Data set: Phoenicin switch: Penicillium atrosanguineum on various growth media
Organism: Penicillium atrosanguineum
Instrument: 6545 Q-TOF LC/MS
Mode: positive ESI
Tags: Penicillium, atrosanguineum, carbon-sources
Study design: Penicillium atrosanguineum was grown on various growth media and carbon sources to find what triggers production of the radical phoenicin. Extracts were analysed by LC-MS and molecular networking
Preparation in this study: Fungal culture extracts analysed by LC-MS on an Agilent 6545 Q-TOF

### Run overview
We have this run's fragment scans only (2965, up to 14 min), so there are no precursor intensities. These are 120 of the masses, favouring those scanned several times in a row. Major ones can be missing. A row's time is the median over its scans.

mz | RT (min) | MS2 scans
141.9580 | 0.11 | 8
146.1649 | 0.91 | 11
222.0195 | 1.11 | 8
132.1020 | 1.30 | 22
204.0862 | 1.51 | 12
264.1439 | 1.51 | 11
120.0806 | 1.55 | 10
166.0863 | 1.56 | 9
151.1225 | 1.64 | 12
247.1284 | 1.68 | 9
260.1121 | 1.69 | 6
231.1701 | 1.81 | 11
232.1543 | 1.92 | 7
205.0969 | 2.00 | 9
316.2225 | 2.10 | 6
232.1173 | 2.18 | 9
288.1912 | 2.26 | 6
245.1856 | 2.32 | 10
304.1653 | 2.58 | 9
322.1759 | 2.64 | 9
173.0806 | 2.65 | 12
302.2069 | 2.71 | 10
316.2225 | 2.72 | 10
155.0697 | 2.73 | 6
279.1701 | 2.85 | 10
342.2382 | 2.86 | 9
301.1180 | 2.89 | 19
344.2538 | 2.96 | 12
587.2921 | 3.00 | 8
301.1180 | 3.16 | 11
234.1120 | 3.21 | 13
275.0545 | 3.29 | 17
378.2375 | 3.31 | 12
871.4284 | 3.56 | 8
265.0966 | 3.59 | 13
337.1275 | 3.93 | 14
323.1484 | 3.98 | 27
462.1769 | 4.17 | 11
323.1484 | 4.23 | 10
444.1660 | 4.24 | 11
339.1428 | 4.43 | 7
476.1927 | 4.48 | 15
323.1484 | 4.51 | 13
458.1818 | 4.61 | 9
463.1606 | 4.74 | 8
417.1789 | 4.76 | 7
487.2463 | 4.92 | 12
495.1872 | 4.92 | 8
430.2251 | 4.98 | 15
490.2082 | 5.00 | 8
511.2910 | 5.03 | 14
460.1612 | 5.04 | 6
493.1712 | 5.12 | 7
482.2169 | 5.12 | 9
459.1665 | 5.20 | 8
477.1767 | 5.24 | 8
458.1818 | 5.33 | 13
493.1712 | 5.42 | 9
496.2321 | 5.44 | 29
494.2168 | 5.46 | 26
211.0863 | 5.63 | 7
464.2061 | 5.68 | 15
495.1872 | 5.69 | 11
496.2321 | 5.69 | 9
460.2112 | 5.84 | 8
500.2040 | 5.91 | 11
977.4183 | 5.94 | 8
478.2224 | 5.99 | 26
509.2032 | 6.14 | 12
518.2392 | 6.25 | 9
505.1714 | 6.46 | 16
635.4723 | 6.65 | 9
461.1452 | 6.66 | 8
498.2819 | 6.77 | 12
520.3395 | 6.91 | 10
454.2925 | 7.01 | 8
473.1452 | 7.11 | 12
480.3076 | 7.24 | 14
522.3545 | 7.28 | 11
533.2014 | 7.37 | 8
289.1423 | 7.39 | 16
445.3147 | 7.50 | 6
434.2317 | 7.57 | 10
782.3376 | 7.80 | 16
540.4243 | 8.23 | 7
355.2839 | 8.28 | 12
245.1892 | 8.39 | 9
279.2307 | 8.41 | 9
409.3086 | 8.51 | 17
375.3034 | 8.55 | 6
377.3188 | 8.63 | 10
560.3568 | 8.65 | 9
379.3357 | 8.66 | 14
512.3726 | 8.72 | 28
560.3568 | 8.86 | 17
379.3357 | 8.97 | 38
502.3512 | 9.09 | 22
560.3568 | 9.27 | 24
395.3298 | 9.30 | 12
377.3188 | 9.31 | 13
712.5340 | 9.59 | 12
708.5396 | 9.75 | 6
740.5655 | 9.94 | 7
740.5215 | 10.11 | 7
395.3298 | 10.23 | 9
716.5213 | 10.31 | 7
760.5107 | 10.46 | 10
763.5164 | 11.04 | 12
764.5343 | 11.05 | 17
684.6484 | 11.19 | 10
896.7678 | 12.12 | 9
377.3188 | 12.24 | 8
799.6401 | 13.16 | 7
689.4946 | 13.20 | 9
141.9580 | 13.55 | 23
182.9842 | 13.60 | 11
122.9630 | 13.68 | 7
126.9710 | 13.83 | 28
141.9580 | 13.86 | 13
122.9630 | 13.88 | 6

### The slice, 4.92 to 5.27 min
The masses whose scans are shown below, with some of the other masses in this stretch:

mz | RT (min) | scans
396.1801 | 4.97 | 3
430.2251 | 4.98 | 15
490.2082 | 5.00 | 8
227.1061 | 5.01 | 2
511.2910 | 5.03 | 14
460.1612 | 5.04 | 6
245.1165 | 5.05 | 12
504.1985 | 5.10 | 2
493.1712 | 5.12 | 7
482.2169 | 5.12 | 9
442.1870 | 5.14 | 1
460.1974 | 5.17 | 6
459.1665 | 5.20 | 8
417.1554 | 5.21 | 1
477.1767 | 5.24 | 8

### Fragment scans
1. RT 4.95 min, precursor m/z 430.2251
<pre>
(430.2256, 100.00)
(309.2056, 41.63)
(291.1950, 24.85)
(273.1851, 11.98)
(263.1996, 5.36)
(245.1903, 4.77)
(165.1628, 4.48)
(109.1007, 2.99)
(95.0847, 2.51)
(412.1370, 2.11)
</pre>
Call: The ion is C21H36NO6S+. Estimated probability 0.96. Class: Carboxylic acids and derivatives.
Peak formulas, by exact mass: 95.0847 = C7H11+ | 109.1007 = C8H13+ | 165.1628 = C12H21+ | 245.1903 = C17H25O+ | 263.1996 = C17H27O2+ | 273.1851 = C18H25O2+ | 291.1950 = C18H27O3+ | 309.2056 = C18H29O4+ | 430.2256 = C21H36NO6S+ (precursor)

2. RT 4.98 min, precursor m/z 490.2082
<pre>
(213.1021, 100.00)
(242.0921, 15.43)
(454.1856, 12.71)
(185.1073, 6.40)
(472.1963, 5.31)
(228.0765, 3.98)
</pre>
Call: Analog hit: Scequinadoline I | CC(C)C1(O)NC(=O)C(CC2(O)c3ccccc3N3C(=O)C(C)(C)NC32)n2c1nc1ccccc1c2=O | [M+H]+ | delta -14.0157 | -CH2. 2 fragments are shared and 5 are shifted. That gives C26H27N5O5 ([M+H]+). Most simply one CH2 fewer (demethylated form or lower homolog), position undetermined. The link is tentative.
Peak formulas, by exact mass: 185.1073 = C12H13N2+ | 213.1021 = C13H13N2O+ | 242.0921 = C13H12N3O2+ | 454.1856 = C26H24N5O3+ loss of 2 H2O | 472.1963 = C26H26N5O4+ loss of H2O

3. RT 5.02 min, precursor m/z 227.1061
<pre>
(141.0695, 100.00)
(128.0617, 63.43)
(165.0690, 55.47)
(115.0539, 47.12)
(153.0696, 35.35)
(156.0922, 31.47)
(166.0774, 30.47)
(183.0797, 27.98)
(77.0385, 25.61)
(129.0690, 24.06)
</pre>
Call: The ion is C15H15O2+. Possibly formed in the source. Estimated probability 0.99.
Peak formulas, by exact mass: 77.0385 = C6H5+ | 115.0539 = C9H7+ | 128.0617 = C10H8+• | 129.0690 = C10H9+ loss of C5H6O2 | 141.0695 = C11H9+ loss of C4H6O2 | 153.0696 = C12H9+ loss of C3H6O2 | 156.0922 = C12H12+• | 165.0690 = C13H9+ loss of C2H6O2 | 166.0774 = C13H10+• | 183.0797 = C13H11O+ loss of C2H4O

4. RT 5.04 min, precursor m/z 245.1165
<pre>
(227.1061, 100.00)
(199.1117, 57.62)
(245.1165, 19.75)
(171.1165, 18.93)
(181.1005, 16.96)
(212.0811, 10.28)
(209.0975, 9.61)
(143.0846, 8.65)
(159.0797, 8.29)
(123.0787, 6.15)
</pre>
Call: The ion is C15H17O3+. Possibly formed in the source. Estimated probability 1.00.
Peak formulas, by exact mass: 143.0846 = C11H11+ | 159.0797 = C11H11O+ loss of C4H6O2 | 171.1165 = C13H15+ loss of C2H2O3 | 181.1005 = C14H13+ loss of CH2O2 + H2O | 199.1117 = C14H15O+ loss of CH2O2 | 227.1061 = C15H15O2+ loss of H2O | 245.1165 = C15H17O3+ (precursor)

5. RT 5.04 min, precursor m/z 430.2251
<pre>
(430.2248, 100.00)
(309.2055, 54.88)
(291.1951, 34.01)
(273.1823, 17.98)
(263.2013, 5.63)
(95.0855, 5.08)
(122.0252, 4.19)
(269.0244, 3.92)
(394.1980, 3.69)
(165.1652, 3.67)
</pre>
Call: The ion is C21H36NO6S+. Estimated probability 0.96. Class: Carboxylic acids and derivatives.
Peak formulas, by exact mass: 95.0855 = C7H11+ | 263.2013 = C17H27O2+ | 291.1951 = C18H27O3+ | 309.2055 = C18H29O4+ | 430.2248 = C21H36NO6S+ (precursor)

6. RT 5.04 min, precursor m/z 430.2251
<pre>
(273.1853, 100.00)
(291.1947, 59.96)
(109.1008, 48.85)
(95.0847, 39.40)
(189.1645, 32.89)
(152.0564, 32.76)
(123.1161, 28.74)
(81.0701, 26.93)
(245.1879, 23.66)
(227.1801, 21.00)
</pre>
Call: The ion is C21H36NO6S+. Estimated probability 0.94.
Peak formulas, by exact mass: 81.0701 = C6H9+ | 95.0847 = C7H11+ | 109.1008 = C8H13+ | 123.1161 = C9H15+ | 189.1645 = C14H21+ | 227.1801 = C17H23+ | 273.1853 = C18H25O2+ | 291.1947 = C18H27O3+

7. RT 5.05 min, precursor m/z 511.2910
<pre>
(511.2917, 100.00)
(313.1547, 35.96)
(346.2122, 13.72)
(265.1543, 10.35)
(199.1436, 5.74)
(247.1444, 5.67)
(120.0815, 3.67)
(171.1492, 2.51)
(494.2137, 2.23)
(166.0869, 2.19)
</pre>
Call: Ion C28H39N4O5+, likely [M+H]+ of C28H38N4O5; structure open. Estimated probability 0.98. Class: Polypeptides.
Structure candidates for C28H38N4O5 [M+H]+, most likely first: CC(C)C(N)C(=O)NC(C(=O)NC(Cc1ccccc1)C(=O)NC(Cc1ccccc1)C(=O)O)C(C)C (in silico) (0.20) | Bilaid A, CC(C)C(NC(=O)C(N)Cc1ccccc1)C(=O)NC(C(=O)NC(Cc1ccccc1)C(=O)O)C(C)C (0.03) | none of these (0.77)
Peak formulas, by exact mass: 120.0815 = C8H10N+ | 166.0869 = C9H12NO2+ | 171.1492 = C9H19N2O+ | 199.1436 = C10H19N2O2+ | 247.1444 = C14H19N2O2+ | 265.1543 = C14H21N2O3+ | 313.1547 = C18H21N2O3+ | 346.2122 = C19H28N3O3+ | 511.2917 = C28H39N4O5+ (precursor)

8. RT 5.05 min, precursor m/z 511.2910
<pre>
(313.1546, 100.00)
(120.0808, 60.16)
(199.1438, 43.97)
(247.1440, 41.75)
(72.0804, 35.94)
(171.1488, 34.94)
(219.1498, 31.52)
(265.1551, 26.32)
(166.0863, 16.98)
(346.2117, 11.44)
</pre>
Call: Ion C28H39N4O5+, likely [M+H]+ of C28H38N4O5; structure open. Estimated probability 1.00. Class: Polypeptides.
Structure candidates for C28H38N4O5 [M+H]+, most likely first: CC(C)C(N)C(=O)NC(C(=O)NC(Cc1ccccc1)C(=O)NC(Cc1ccccc1)C(=O)O)C(C)C (in silico) (0.20) | Bilaid A, CC(C)C(NC(=O)C(N)Cc1ccccc1)C(=O)NC(C(=O)NC(Cc1ccccc1)C(=O)O)C(C)C (0.03) | none of these (0.77)
Peak formulas, by exact mass: 72.0804 = C4H10N+ | 120.0808 = C8H10N+ | 166.0863 = C9H12NO2+ | 171.1488 = C9H19N2O+ | 199.1438 = C10H19N2O2+ | 219.1498 = C13H19N2O+ | 247.1440 = C14H19N2O2+ | 265.1551 = C14H21N2O3+ | 313.1546 = C18H21N2O3+ | 346.2117 = C19H28N3O3+

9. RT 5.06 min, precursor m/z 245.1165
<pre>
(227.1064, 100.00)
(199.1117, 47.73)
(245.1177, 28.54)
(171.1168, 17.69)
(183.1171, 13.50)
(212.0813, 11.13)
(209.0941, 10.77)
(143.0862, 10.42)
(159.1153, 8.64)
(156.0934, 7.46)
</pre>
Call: The ion is C15H17O3+. Possibly formed in the source. Estimated probability 1.00.
Peak formulas, by exact mass: 143.0862 = C11H11+ | 171.1168 = C13H15+ loss of C2H2O3 | 183.1171 = C14H15+ loss of CH2O3 | 199.1117 = C14H15O+ loss of CH2O2 | 227.1064 = C15H15O2+ loss of H2O | 245.1177 = C15H17O3+ (precursor)

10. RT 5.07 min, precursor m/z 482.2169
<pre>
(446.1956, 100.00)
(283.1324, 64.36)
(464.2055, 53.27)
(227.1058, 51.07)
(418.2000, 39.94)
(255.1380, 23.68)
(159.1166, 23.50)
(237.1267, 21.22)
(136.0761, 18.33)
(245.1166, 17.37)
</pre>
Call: The ion is C27H32NO7+. Estimated probability 1.00. Class: Carboxylic acids and derivatives.
Peak formulas, by exact mass: 136.0761 = C8H10NO+ | 159.1166 = C12H15+ | 227.1058 = C15H15O2+ | 237.1267 = C17H17O+ | 245.1166 = C15H17O3+ | 255.1380 = C17H19O2+ | 283.1324 = C18H19O3+ | 418.2000 = C26H28NO4+ loss of CH2O2 + H2O | 446.1956 = C27H28NO5+ loss of 2 H2O | 464.2055 = C27H30NO6+ loss of H2O

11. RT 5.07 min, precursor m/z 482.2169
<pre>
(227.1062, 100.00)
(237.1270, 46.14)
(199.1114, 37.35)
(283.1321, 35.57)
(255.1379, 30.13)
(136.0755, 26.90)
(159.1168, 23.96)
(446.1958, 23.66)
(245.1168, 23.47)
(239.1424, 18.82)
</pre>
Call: Ion C27H32NO7+, likely [M+H]+ of C27H31NO7; structure open. Estimated probability 0.87. Class: Carboxylic acids and derivatives.
Peak formulas, by exact mass: 136.0755 = C8H10NO+ | 159.1168 = C12H15+ | 199.1114 = C14H15O+ | 227.1062 = C15H15O2+ | 237.1270 = C17H17O+ | 239.1424 = C17H19O+ | 245.1168 = C15H17O3+ | 255.1379 = C17H19O2+ | 283.1321 = C18H19O3+ | 446.1958 = C27H28NO5+ loss of 2 H2O

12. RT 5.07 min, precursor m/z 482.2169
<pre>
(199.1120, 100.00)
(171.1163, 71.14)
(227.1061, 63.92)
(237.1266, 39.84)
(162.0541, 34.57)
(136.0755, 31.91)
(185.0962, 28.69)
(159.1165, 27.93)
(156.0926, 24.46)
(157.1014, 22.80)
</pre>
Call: The ion is C27H32NO7+. Estimated probability 0.95.
Peak formulas, by exact mass: 136.0755 = C8H10NO+ | 156.0926 = C12H12+• | 157.1014 = C12H13+ | 159.1165 = C12H15+ | 162.0541 = C9H8NO2+ | 171.1163 = C13H15+ | 185.0962 = C13H13O+ | 199.1120 = C14H15O+ | 227.1061 = C15H15O2+ | 237.1266 = C17H17O+

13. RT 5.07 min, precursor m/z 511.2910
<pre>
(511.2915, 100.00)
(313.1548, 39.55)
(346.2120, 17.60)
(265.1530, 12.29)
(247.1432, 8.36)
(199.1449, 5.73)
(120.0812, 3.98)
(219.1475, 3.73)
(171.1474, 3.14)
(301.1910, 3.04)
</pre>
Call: Ion C28H39N4O5+, likely [M+H]+ of C28H38N4O5; structure open. Estimated probability 0.97. Class: Polypeptides.
Structure candidates for C28H38N4O5 [M+H]+, most likely first: CC(C)C(N)C(=O)NC(C(=O)NC(Cc1ccccc1)C(=O)NC(Cc1ccccc1)C(=O)O)C(C)C (in silico) (0.20) | Bilaid A, CC(C)C(NC(=O)C(N)Cc1ccccc1)C(=O)NC(C(=O)NC(Cc1ccccc1)C(=O)O)C(C)C (0.03) | none of these (0.77)
Peak formulas, by exact mass: 120.0812 = C8H10N+ | 247.1432 = C14H19N2O2+ | 301.1910 = C18H25N2O2+ | 313.1548 = C18H21N2O3+ | 346.2120 = C19H28N3O3+ | 511.2915 = C28H39N4O5+ (precursor)

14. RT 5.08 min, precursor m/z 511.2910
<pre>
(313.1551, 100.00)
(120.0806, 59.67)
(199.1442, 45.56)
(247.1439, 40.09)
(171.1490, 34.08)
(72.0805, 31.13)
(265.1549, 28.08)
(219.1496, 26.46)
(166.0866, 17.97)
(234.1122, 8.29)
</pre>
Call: Ion C28H39N4O5+, likely [M+H]+ of C28H38N4O5; structure open. Estimated probability 0.99. Class: Polypeptides.
Structure candidates for C28H38N4O5 [M+H]+, most likely first: CC(C)C(N)C(=O)NC(C(=O)NC(Cc1ccccc1)C(=O)NC(Cc1ccccc1)C(=O)O)C(C)C (in silico) (0.20) | Bilaid A, CC(C)C(NC(=O)C(N)Cc1ccccc1)C(=O)NC(C(=O)NC(Cc1ccccc1)C(=O)O)C(C)C (0.03) | none of these (0.77)
Peak formulas, by exact mass: 72.0805 = C4H10N+ | 120.0806 = C8H10N+ | 166.0866 = C9H12NO2+ | 171.1490 = C9H19N2O+ | 199.1442 = C10H19N2O2+ | 219.1496 = C13H19N2O+ | 234.1122 = C13H16NO3+ | 247.1439 = C14H19N2O2+ | 265.1549 = C14H21N2O3+ | 313.1551 = C18H21N2O3+

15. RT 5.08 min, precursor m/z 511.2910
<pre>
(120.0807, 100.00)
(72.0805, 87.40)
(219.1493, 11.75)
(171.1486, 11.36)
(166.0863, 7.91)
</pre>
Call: The ion is C28H39N4O5+. Estimated probability 1.00. Class: Polypeptides.
Peak formulas, by exact mass: 72.0805 = C4H10N+ | 120.0807 = C8H10N+ | 166.0863 = C9H12NO2+ | 171.1486 = C9H19N2O+ | 219.1493 = C13H19N2O+

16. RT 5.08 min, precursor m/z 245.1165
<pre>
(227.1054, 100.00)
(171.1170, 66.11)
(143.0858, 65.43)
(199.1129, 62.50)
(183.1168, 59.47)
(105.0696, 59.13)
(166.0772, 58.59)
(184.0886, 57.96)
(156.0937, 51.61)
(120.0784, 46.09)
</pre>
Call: The ion is C15H17O3+. Possibly formed in the source. Estimated probability 1.00.
Peak formulas, by exact mass: 105.0696 = C8H9+ | 143.0858 = C11H11+ | 156.0937 = C12H12+• | 166.0772 = C13H10+• | 171.1170 = C13H15+ loss of C2H2O3 | 183.1168 = C14H15+ loss of CH2O3 | 184.0886 = C13H12O+• | 227.1054 = C15H15O2+ loss of H2O

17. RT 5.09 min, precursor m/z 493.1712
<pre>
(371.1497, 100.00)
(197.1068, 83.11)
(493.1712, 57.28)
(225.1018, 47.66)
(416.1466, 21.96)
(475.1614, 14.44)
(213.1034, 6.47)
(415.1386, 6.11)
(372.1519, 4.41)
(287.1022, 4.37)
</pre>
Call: Ion C25H25N4O7+, likely [M+H]+ of C25H24N4O7; structure open. Estimated probability 1.00. Class: Carboxylic acids and derivatives.
Structure candidates for C25H24N4O7 [M+H]+, most likely first: CC(=O)OC1(CC(C(=O)O)n2cnc3ccccc3c2=O)c2ccccc2N2C(=O)C(C)(C)N(O)C21 (in silico) (0.15) | CC(=O)ON1C2N(C(=O)C1(C)C)c1ccccc1C2(O)CC(C(=O)O)n1cnc2ccccc2c1=O (in silico) (0.06) | none of these (0.79)
Peak formulas, by exact mass: 197.1068 = C13H13N2+ | 225.1018 = C14H13N2O+ | 287.1022 = C15H15N2O4+ | 415.1386 = C23H19N4O4+ loss of C2H6O3 | 416.1466 = C23H20N4O4+• | 475.1614 = C25H23N4O6+ loss of H2O | 493.1712 = C25H25N4O7+ (precursor)

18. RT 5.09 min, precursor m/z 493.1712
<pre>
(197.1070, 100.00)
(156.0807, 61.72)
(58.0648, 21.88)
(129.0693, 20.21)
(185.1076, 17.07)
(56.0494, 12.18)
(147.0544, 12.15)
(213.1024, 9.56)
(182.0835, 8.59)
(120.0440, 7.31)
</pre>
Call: Ion C25H25N4O7+, likely [M+H]+ of C25H24N4O7; structure open. Estimated probability 0.91.
Peak formulas, by exact mass: 56.0494 = C3H6N+ | 58.0648 = C3H8N+ | 120.0440 = C7H6NO+ | 129.0693 = C10H9+ | 147.0544 = C8H7N2O+ | 156.0807 = C11H10N+ | 185.1076 = C12H13N2+ | 197.1070 = C13H13N2+ | 213.1024 = C13H13N2O+

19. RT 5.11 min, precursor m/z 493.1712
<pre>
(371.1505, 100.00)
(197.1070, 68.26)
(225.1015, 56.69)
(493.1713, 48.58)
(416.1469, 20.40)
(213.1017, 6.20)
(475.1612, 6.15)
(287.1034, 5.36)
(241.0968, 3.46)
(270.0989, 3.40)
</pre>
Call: Ion C25H25N4O7+, likely [M+H]+ of C25H24N4O7; structure open. Estimated probability 1.00. Class: Carboxylic acids and derivatives.
Structure candidates for C25H24N4O7 [M+H]+, most likely first: CC(=O)OC1(CC(C(=O)O)n2cnc3ccccc3c2=O)c2ccccc2N2C(=O)C(C)(C)N(O)C21 (in silico) (0.15) | CC(=O)ON1C2N(C(=O)C1(C)C)c1ccccc1C2(O)CC(C(=O)O)n1cnc2ccccc2c1=O (in silico) (0.06) | none of these (0.79)
Peak formulas, by exact mass: 197.1070 = C13H13N2+ | 213.1017 = C13H13N2O+ | 225.1015 = C14H13N2O+ | 287.1034 = C15H15N2O4+ | 371.1505 = C22H19N4O2+ | 475.1612 = C25H23N4O6+ loss of H2O | 493.1713 = C25H25N4O7+ (precursor)

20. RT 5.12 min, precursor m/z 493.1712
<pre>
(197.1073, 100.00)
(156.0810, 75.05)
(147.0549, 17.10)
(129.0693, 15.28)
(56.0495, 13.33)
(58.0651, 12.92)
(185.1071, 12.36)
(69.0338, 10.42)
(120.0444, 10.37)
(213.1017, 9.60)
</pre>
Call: Ion C25H25N4O7+, likely [M+H]+ of C25H24N4O7; structure open. Estimated probability 0.91.
Peak formulas, by exact mass: 56.0495 = C3H6N+ | 58.0651 = C3H8N+ | 69.0338 = C4H5O+ | 120.0444 = C7H6NO+ | 129.0693 = C10H9+ | 147.0549 = C8H7N2O+ | 156.0810 = C11H10N+ | 185.1071 = C12H13N2+ | 197.1073 = C13H13N2+ | 213.1017 = C13H13N2O+

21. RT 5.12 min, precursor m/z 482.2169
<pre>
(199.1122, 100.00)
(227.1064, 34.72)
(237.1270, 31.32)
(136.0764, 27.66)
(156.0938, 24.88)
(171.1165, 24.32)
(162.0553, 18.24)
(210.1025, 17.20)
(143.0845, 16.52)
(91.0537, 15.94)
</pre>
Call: The ion is C27H32NO7+. Estimated probability 0.95.
Peak formulas, by exact mass: 91.0537 = C7H7+ | 136.0764 = C8H10NO+ | 143.0845 = C11H11+ | 156.0938 = C12H12+• | 162.0553 = C9H8NO2+ | 171.1165 = C13H15+ | 199.1122 = C14H15O+ | 227.1064 = C15H15O2+ | 237.1270 = C17H17O+

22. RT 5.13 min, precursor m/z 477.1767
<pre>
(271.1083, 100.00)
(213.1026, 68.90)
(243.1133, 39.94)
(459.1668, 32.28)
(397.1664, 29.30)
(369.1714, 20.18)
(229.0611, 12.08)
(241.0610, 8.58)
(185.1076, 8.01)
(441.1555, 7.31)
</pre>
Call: Ion C25H25N4O6+, likely [M+H]+ of C25H24N4O6; structure open. Estimated probability 0.99. Class: Carboxylic acids and derivatives.
Structure candidates for C25H24N4O6 [M+H]+, most likely first: CC(=O)c1nc2ccccc2c(=O)n1C(CC1(O)c2ccccc2N2C(=O)C(C)(C)NC21)C(=O)O (0.23) | none of these (0.77)
Peak formulas, by exact mass: 185.1076 = C12H13N2+ | 213.1026 = C13H13N2O+ | 229.0611 = C12H9N2O3+ | 241.0610 = C13H9N2O3+ | 243.1133 = C14H15N2O2+ | 271.1083 = C15H15N2O3+ | 369.1714 = C23H21N4O+ | 397.1664 = C24H21N4O2+ loss of CH4O4 | 441.1555 = C25H21N4O4+ loss of 2 H2O | 459.1668 = C25H23N4O5+ loss of H2O

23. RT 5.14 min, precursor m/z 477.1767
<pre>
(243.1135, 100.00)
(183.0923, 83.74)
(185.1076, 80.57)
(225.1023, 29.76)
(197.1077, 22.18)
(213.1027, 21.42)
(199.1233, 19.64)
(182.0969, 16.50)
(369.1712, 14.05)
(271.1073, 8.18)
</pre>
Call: Ion C25H25N4O6+, likely [M+H]+ of C25H24N4O6; structure open. Estimated probability 0.94.
Structure candidates for C25H24N4O6 [M+H]+, most likely first: CC(=O)c1nc2ccccc2c(=O)n1C(CC1(O)c2ccccc2N2C(=O)C(C)(C)NC21)C(=O)O (0.17) | none of these (0.83)
Peak formulas, by exact mass: 182.0969 = C13H12N+ | 183.0923 = C12H11N2+ | 185.1076 = C12H13N2+ | 197.1077 = C13H13N2+ | 199.1233 = C13H15N2+ | 213.1027 = C13H13N2O+ | 225.1023 = C14H13N2O+ | 243.1135 = C14H15N2O2+ | 271.1073 = C15H15N2O3+ | 369.1712 = C23H21N4O+

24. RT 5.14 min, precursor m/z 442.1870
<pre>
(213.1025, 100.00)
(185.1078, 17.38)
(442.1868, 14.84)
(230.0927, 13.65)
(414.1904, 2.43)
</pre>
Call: The ion is C25H24N5O3+. Estimated probability 1.00. Class: Diazanaphthalenes.
Peak formulas, by exact mass: 185.1078 = C12H13N2+ | 213.1025 = C13H13N2O+ | 230.0927 = C12H12N3O2+ | 442.1868 = C25H24N5O3+ (precursor)

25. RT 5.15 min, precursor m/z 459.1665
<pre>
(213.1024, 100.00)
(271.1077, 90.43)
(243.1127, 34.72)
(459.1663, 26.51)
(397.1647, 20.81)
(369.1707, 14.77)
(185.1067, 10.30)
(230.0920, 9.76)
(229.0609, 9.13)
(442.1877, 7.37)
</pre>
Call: The ion is C25H23N4O5+. Estimated probability 0.99. Class: Carboxylic acids and derivatives.
Structure candidates, most likely first: CC(=O)c1nc2ccccc2c(=O)n1C1CC2(OC1=O)c1ccccc1N1C(=O)C(C)(C)NC12 as [M+H]+ (0.09) | CC(=O)c1nc2ccccc2c(=O)n1C(CC1(O)c2ccccc2N2C(=O)C(C)(C)NC21)C(=O)O as [M+H-H2O]+ (0.04) | none of these (0.87)
Peak formulas, by exact mass: 185.1067 = C12H13N2+ | 213.1024 = C13H13N2O+ | 229.0609 = C12H9N2O3+ | 230.0920 = C12H12N3O2+ | 243.1127 = C14H15N2O2+ | 271.1077 = C15H15N2O3+ | 369.1707 = C23H21N4O+ loss of C2H2O4 | 397.1647 = C24H21N4O2+ loss of CH2O3 | 459.1663 = C25H23N4O5+ (precursor)

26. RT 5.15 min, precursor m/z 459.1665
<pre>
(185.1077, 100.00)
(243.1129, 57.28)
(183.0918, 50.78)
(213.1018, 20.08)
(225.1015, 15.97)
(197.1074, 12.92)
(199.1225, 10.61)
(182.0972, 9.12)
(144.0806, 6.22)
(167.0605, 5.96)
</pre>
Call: Best ion formula, uncertain: C25H23N4O5+. Estimated probability 0.74.
Peak formulas, by exact mass: 144.0806 = C10H10N+ | 167.0605 = C11H7N2+ | 183.0918 = C12H11N2+ | 185.1077 = C12H13N2+ | 197.1074 = C13H13N2+ | 199.1225 = C13H15N2+ | 213.1018 = C13H13N2O+ | 225.1015 = C14H13N2O+ | 243.1129 = C14H15N2O2+

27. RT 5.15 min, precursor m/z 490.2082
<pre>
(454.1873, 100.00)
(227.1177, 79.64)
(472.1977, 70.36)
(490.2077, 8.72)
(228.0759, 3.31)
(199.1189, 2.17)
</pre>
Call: Ion C26H28N5O5+, likely [M+H]+ of C26H27N5O5; structure open. Estimated probability 0.91. Class: Diazanaphthalenes.
Structure candidates for C26H27N5O5 [M+H]+, most likely first: CC(C)C1NC2N(C1=O)c1ccccc1C2(O)CC1C(=O)NC(C)(O)c2nc3ccccc3c(=O)n21 (0.29) | none of these (0.71)
Peak formulas, by exact mass: 227.1177 = C14H15N2O+ | 454.1873 = C26H24N5O3+ loss of 2 H2O | 472.1977 = C26H26N5O4+ loss of H2O | 490.2077 = C26H28N5O5+ (precursor)

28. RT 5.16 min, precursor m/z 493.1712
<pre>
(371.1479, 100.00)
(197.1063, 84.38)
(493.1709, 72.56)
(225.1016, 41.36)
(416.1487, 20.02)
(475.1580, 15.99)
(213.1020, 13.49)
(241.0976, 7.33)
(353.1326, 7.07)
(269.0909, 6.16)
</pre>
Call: Ion C25H25N4O7+, likely [M+H]+ of C25H24N4O7; structure open. Estimated probability 0.98. Class: Carboxylic acids and derivatives.
Structure candidates for C25H24N4O7 [M+H]+, most likely first: CC(=O)OC1(CC(C(=O)O)n2cnc3ccccc3c2=O)c2ccccc2N2C(=O)C(C)(C)N(O)C21 (in silico) (0.15) | CC(=O)ON1C2N(C(=O)C1(C)C)c1ccccc1C2(O)CC(C(=O)O)n1cnc2ccccc2c1=O (in silico) (0.06) | none of these (0.79)
Peak formulas, by exact mass: 197.1063 = C13H13N2+ | 213.1020 = C13H13N2O+ | 225.1016 = C14H13N2O+ | 241.0976 = C14H13N2O2+ | 269.0909 = C15H13N2O3+ | 371.1479 = C21H23O6+ | 493.1709 = C25H25N4O7+ (precursor)

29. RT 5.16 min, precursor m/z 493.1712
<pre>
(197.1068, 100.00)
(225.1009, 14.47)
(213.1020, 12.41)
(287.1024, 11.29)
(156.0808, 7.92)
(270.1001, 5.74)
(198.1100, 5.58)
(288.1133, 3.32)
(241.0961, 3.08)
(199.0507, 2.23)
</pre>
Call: Ion C25H25N4O7+, likely [M+H]+ of C25H24N4O7; structure open. Estimated probability 0.99. Class: Carboxylic acids and derivatives.
Structure candidates for C25H24N4O7 [M+H]+, most likely first: CC(=O)OC1(CC(C(=O)O)n2cnc3ccccc3c2=O)c2ccccc2N2C(=O)C(C)(C)N(O)C21 (in silico) (0.13) | CC(=O)ON1C2N(C(=O)C1(C)C)c1ccccc1C2(O)CC(C(=O)O)n1cnc2ccccc2c1=O (in silico) (0.05) | none of these (0.82)
Peak formulas, by exact mass: 156.0808 = C11H10N+ | 197.1068 = C13H13N2+ | 213.1020 = C13H13N2O+ | 225.1009 = C14H13N2O+ | 287.1024 = C15H15N2O4+

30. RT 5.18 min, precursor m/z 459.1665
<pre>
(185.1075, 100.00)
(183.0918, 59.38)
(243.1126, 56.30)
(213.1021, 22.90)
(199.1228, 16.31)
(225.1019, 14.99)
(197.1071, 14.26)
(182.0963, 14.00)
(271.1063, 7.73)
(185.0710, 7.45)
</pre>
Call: Best ion formula, uncertain: C25H23N4O5+. Estimated probability 0.74.
Peak formulas, by exact mass: 182.0963 = C13H12N+ | 183.0918 = C12H11N2+ | 185.0710 = C11H9N2O+ | 185.1075 = C12H13N2+ | 197.1071 = C13H13N2+ | 199.1228 = C13H15N2+ | 213.1021 = C13H13N2O+ | 225.1019 = C14H13N2O+ | 243.1126 = C14H15N2O2+ | 271.1063 = C15H15N2O3+

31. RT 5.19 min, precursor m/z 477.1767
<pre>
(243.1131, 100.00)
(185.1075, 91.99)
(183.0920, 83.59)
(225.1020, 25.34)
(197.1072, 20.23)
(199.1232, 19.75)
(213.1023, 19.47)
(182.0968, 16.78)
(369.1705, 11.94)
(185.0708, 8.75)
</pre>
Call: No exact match. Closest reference: Tryptoquivaline Q, CC1(C)NC2N(C1=O)c1ccccc1C2(O)CC(C(=O)O)n1cnc2ccccc2c1=O ([M+H]+ 435.1663), shifted by +42.0106 (+C2H2O). 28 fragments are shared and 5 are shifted. That gives C25H24N4O6 ([M+H]+). The link is tentative.
Peak formulas, by exact mass: 182.0968 = C13H12N+ | 183.0920 = C12H11N2+ | 185.0708 = C11H9N2O+ | 185.1075 = C12H13N2+ | 197.1072 = C13H13N2+ | 199.1232 = C13H15N2+ | 213.1023 = C13H13N2O+ | 225.1020 = C14H13N2O+ | 243.1131 = C14H15N2O2+

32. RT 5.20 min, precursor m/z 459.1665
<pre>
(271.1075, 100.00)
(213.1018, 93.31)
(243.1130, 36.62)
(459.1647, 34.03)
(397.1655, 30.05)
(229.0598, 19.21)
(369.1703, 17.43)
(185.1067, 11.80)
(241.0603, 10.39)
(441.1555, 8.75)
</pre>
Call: The ion is C25H23N4O5+. Estimated probability 0.99. Class: Carboxylic acids and derivatives.
Structure candidates, most likely first: CC(=O)c1nc2ccccc2c(=O)n1C1CC2(OC1=O)c1ccccc1N1C(=O)C(C)(C)NC12 as [M+H]+ (0.09) | CC(=O)c1nc2ccccc2c(=O)n1C(CC1(O)c2ccccc2N2C(=O)C(C)(C)NC21)C(=O)O as [M+H-H2O]+ (0.04) | none of these (0.87)
Peak formulas, by exact mass: 185.1067 = C12H13N2+ | 213.1018 = C13H13N2O+ | 229.0598 = C12H9N2O3+ | 241.0603 = C13H9N2O3+ | 243.1130 = C14H15N2O2+ | 271.1075 = C15H15N2O3+ | 369.1703 = C23H21N4O+ loss of C2H2O4 | 397.1655 = C24H21N4O2+ loss of CH2O3 | 441.1555 = C25H21N4O4+ loss of H2O | 459.1647 = C25H23N4O5+ (precursor)

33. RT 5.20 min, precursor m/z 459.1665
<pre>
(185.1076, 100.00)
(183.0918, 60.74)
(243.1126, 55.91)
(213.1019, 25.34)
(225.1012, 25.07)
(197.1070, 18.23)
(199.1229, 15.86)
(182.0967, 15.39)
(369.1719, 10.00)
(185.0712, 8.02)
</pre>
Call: Best ion formula, uncertain: C25H23N4O5+. Estimated probability 0.74.
Peak formulas, by exact mass: 182.0967 = C13H12N+ | 183.0918 = C12H11N2+ | 185.0712 = C11H9N2O+ | 185.1076 = C12H13N2+ | 197.1070 = C13H13N2+ | 199.1229 = C13H15N2+ | 213.1019 = C13H13N2O+ | 225.1012 = C14H13N2O+ | 243.1126 = C14H15N2O2+ | 369.1719 = C23H21N4O+ loss of C2H2O4

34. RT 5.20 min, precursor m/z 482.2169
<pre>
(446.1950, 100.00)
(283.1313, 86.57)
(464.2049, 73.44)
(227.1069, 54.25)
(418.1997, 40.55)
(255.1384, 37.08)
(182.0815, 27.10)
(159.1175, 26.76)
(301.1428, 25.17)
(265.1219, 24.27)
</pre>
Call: The ion is C27H32NO7+. Estimated probability 1.00. Class: Carboxylic acids and derivatives.
Peak formulas, by exact mass: 159.1175 = C12H15+ | 182.0815 = C9H12NO3+ | 227.1069 = C15H15O2+ | 255.1384 = C17H19O2+ | 265.1219 = C18H17O2+ | 283.1313 = C18H19O3+ | 301.1428 = C18H21O4+ | 418.1997 = C26H28NO4+ loss of CH2O2 + H2O | 446.1950 = C27H28NO5+ loss of 2 H2O | 464.2049 = C27H30NO6+ loss of H2O

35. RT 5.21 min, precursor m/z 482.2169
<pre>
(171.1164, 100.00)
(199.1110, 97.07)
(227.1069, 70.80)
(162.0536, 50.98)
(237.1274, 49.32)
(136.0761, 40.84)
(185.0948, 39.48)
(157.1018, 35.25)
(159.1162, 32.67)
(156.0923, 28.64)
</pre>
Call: The ion is C27H32NO7+. Estimated probability 0.95.
Peak formulas, by exact mass: 136.0761 = C8H10NO+ | 156.0923 = C12H12+• | 157.1018 = C12H13+ | 159.1162 = C12H15+ | 171.1164 = C13H15+ | 185.0948 = C13H13O+ | 199.1110 = C14H15O+ | 227.1069 = C15H15O2+ | 237.1274 = C17H17O+

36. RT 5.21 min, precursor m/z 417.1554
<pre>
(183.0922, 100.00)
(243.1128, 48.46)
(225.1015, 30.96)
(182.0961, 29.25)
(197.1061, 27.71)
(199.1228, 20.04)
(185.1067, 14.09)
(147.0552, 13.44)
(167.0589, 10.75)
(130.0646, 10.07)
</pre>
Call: The ion is C23H21N4O4+. Estimated probability 1.00.
Peak formulas, by exact mass: 130.0646 = C9H8N+ | 147.0552 = C8H7N2O+ | 182.0961 = C13H12N+ | 183.0922 = C12H11N2+ | 185.1067 = C12H13N2+ | 197.1061 = C13H13N2+ | 199.1228 = C13H15N2+ | 225.1015 = C14H13N2O+ | 243.1128 = C14H15N2O2+

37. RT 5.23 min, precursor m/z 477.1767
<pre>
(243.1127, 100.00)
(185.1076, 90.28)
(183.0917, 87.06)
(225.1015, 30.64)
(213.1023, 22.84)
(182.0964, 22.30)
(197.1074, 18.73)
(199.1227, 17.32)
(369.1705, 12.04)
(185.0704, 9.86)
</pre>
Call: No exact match. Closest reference: Tryptoquivaline Q, CC1(C)NC2N(C1=O)c1ccccc1C2(O)CC(C(=O)O)n1cnc2ccccc2c1=O ([M+H]+ 435.1663), shifted by +42.0106 (+C2H2O). (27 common, 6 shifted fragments) So [M+H]+ of C25H24N4O6. The formula is firmer than the structure.
Peak formulas, by exact mass: 182.0964 = C13H12N+ | 183.0917 = C12H11N2+ | 185.0704 = C11H9N2O+ | 185.1076 = C12H13N2+ | 197.1074 = C13H13N2+ | 199.1227 = C13H15N2+ | 213.1023 = C13H13N2O+ | 225.1015 = C14H13N2O+ | 243.1127 = C14H15N2O2+

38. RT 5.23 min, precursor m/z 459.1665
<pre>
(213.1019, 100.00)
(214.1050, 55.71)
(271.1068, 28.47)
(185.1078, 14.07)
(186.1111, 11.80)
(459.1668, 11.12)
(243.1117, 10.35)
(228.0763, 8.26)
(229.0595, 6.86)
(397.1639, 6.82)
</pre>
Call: The ion is C25H23N4O5+. Estimated probability 0.99.
Structure candidates, most likely first: CC(=O)c1nc2ccccc2c(=O)n1C1CC2(OC1=O)c1ccccc1N1C(=O)C(C)(C)NC12 as [M+H]+ (0.09) | CC(=O)c1nc2ccccc2c(=O)n1C(CC1(O)c2ccccc2N2C(=O)C(C)(C)NC21)C(=O)O as [M+H-H2O]+ (0.04) | none of these (0.87)
Peak formulas, by exact mass: 185.1078 = C12H13N2+ | 213.1019 = C13H13N2O+ | 214.1050 = C8H14N4O3+• | 228.0763 = C12H10N3O2+ | 229.0595 = C12H9N2O3+ | 243.1117 = C14H15N2O2+ | 271.1068 = C15H15N2O3+ | 397.1639 = C24H21N4O2+ loss of CH2O3 | 459.1668 = C25H23N4O5+ (precursor)

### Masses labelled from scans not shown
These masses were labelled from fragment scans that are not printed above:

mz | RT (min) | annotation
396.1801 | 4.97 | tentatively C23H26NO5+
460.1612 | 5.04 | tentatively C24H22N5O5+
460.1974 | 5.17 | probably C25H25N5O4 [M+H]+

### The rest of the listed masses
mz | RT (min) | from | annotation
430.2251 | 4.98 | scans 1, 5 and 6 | C21H36NO6S+
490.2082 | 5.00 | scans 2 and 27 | probably C26H27N5O5 [M+H]+
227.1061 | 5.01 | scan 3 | C15H15O2+
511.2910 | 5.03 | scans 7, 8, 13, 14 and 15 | probably C28H38N4O5 [M+H]+
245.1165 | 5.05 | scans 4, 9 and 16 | C15H17O3+
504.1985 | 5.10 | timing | probably [M+Na]+ of the molecule that gives 482.2169 (C27H31NO7)
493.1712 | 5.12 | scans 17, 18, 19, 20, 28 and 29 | probably C25H24N4O7 [M+H]+
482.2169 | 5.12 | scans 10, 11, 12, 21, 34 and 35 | probably C27H31NO7 [M+H]+
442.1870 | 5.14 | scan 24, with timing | probably [M+H-H2O]+ of the molecule that gives 460.1974 (C25H25N5O4)
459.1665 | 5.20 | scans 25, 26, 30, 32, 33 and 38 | C25H23N4O5+
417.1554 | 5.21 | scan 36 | C23H21N4O4+
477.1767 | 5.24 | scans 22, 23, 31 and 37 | probably C25H24N4O6 [M+H]+

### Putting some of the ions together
- At 5.12 min, 2 masses probably come from one molecule, C27H31NO7: 482.2169 [M+H]+ and 504.1985 [M+Na]+.
- At 5.17 min, 2 masses probably come from one molecule, C25H25N5O4: 460.1974 [M+H]+ and 442.1870 [M+H-H2O]+.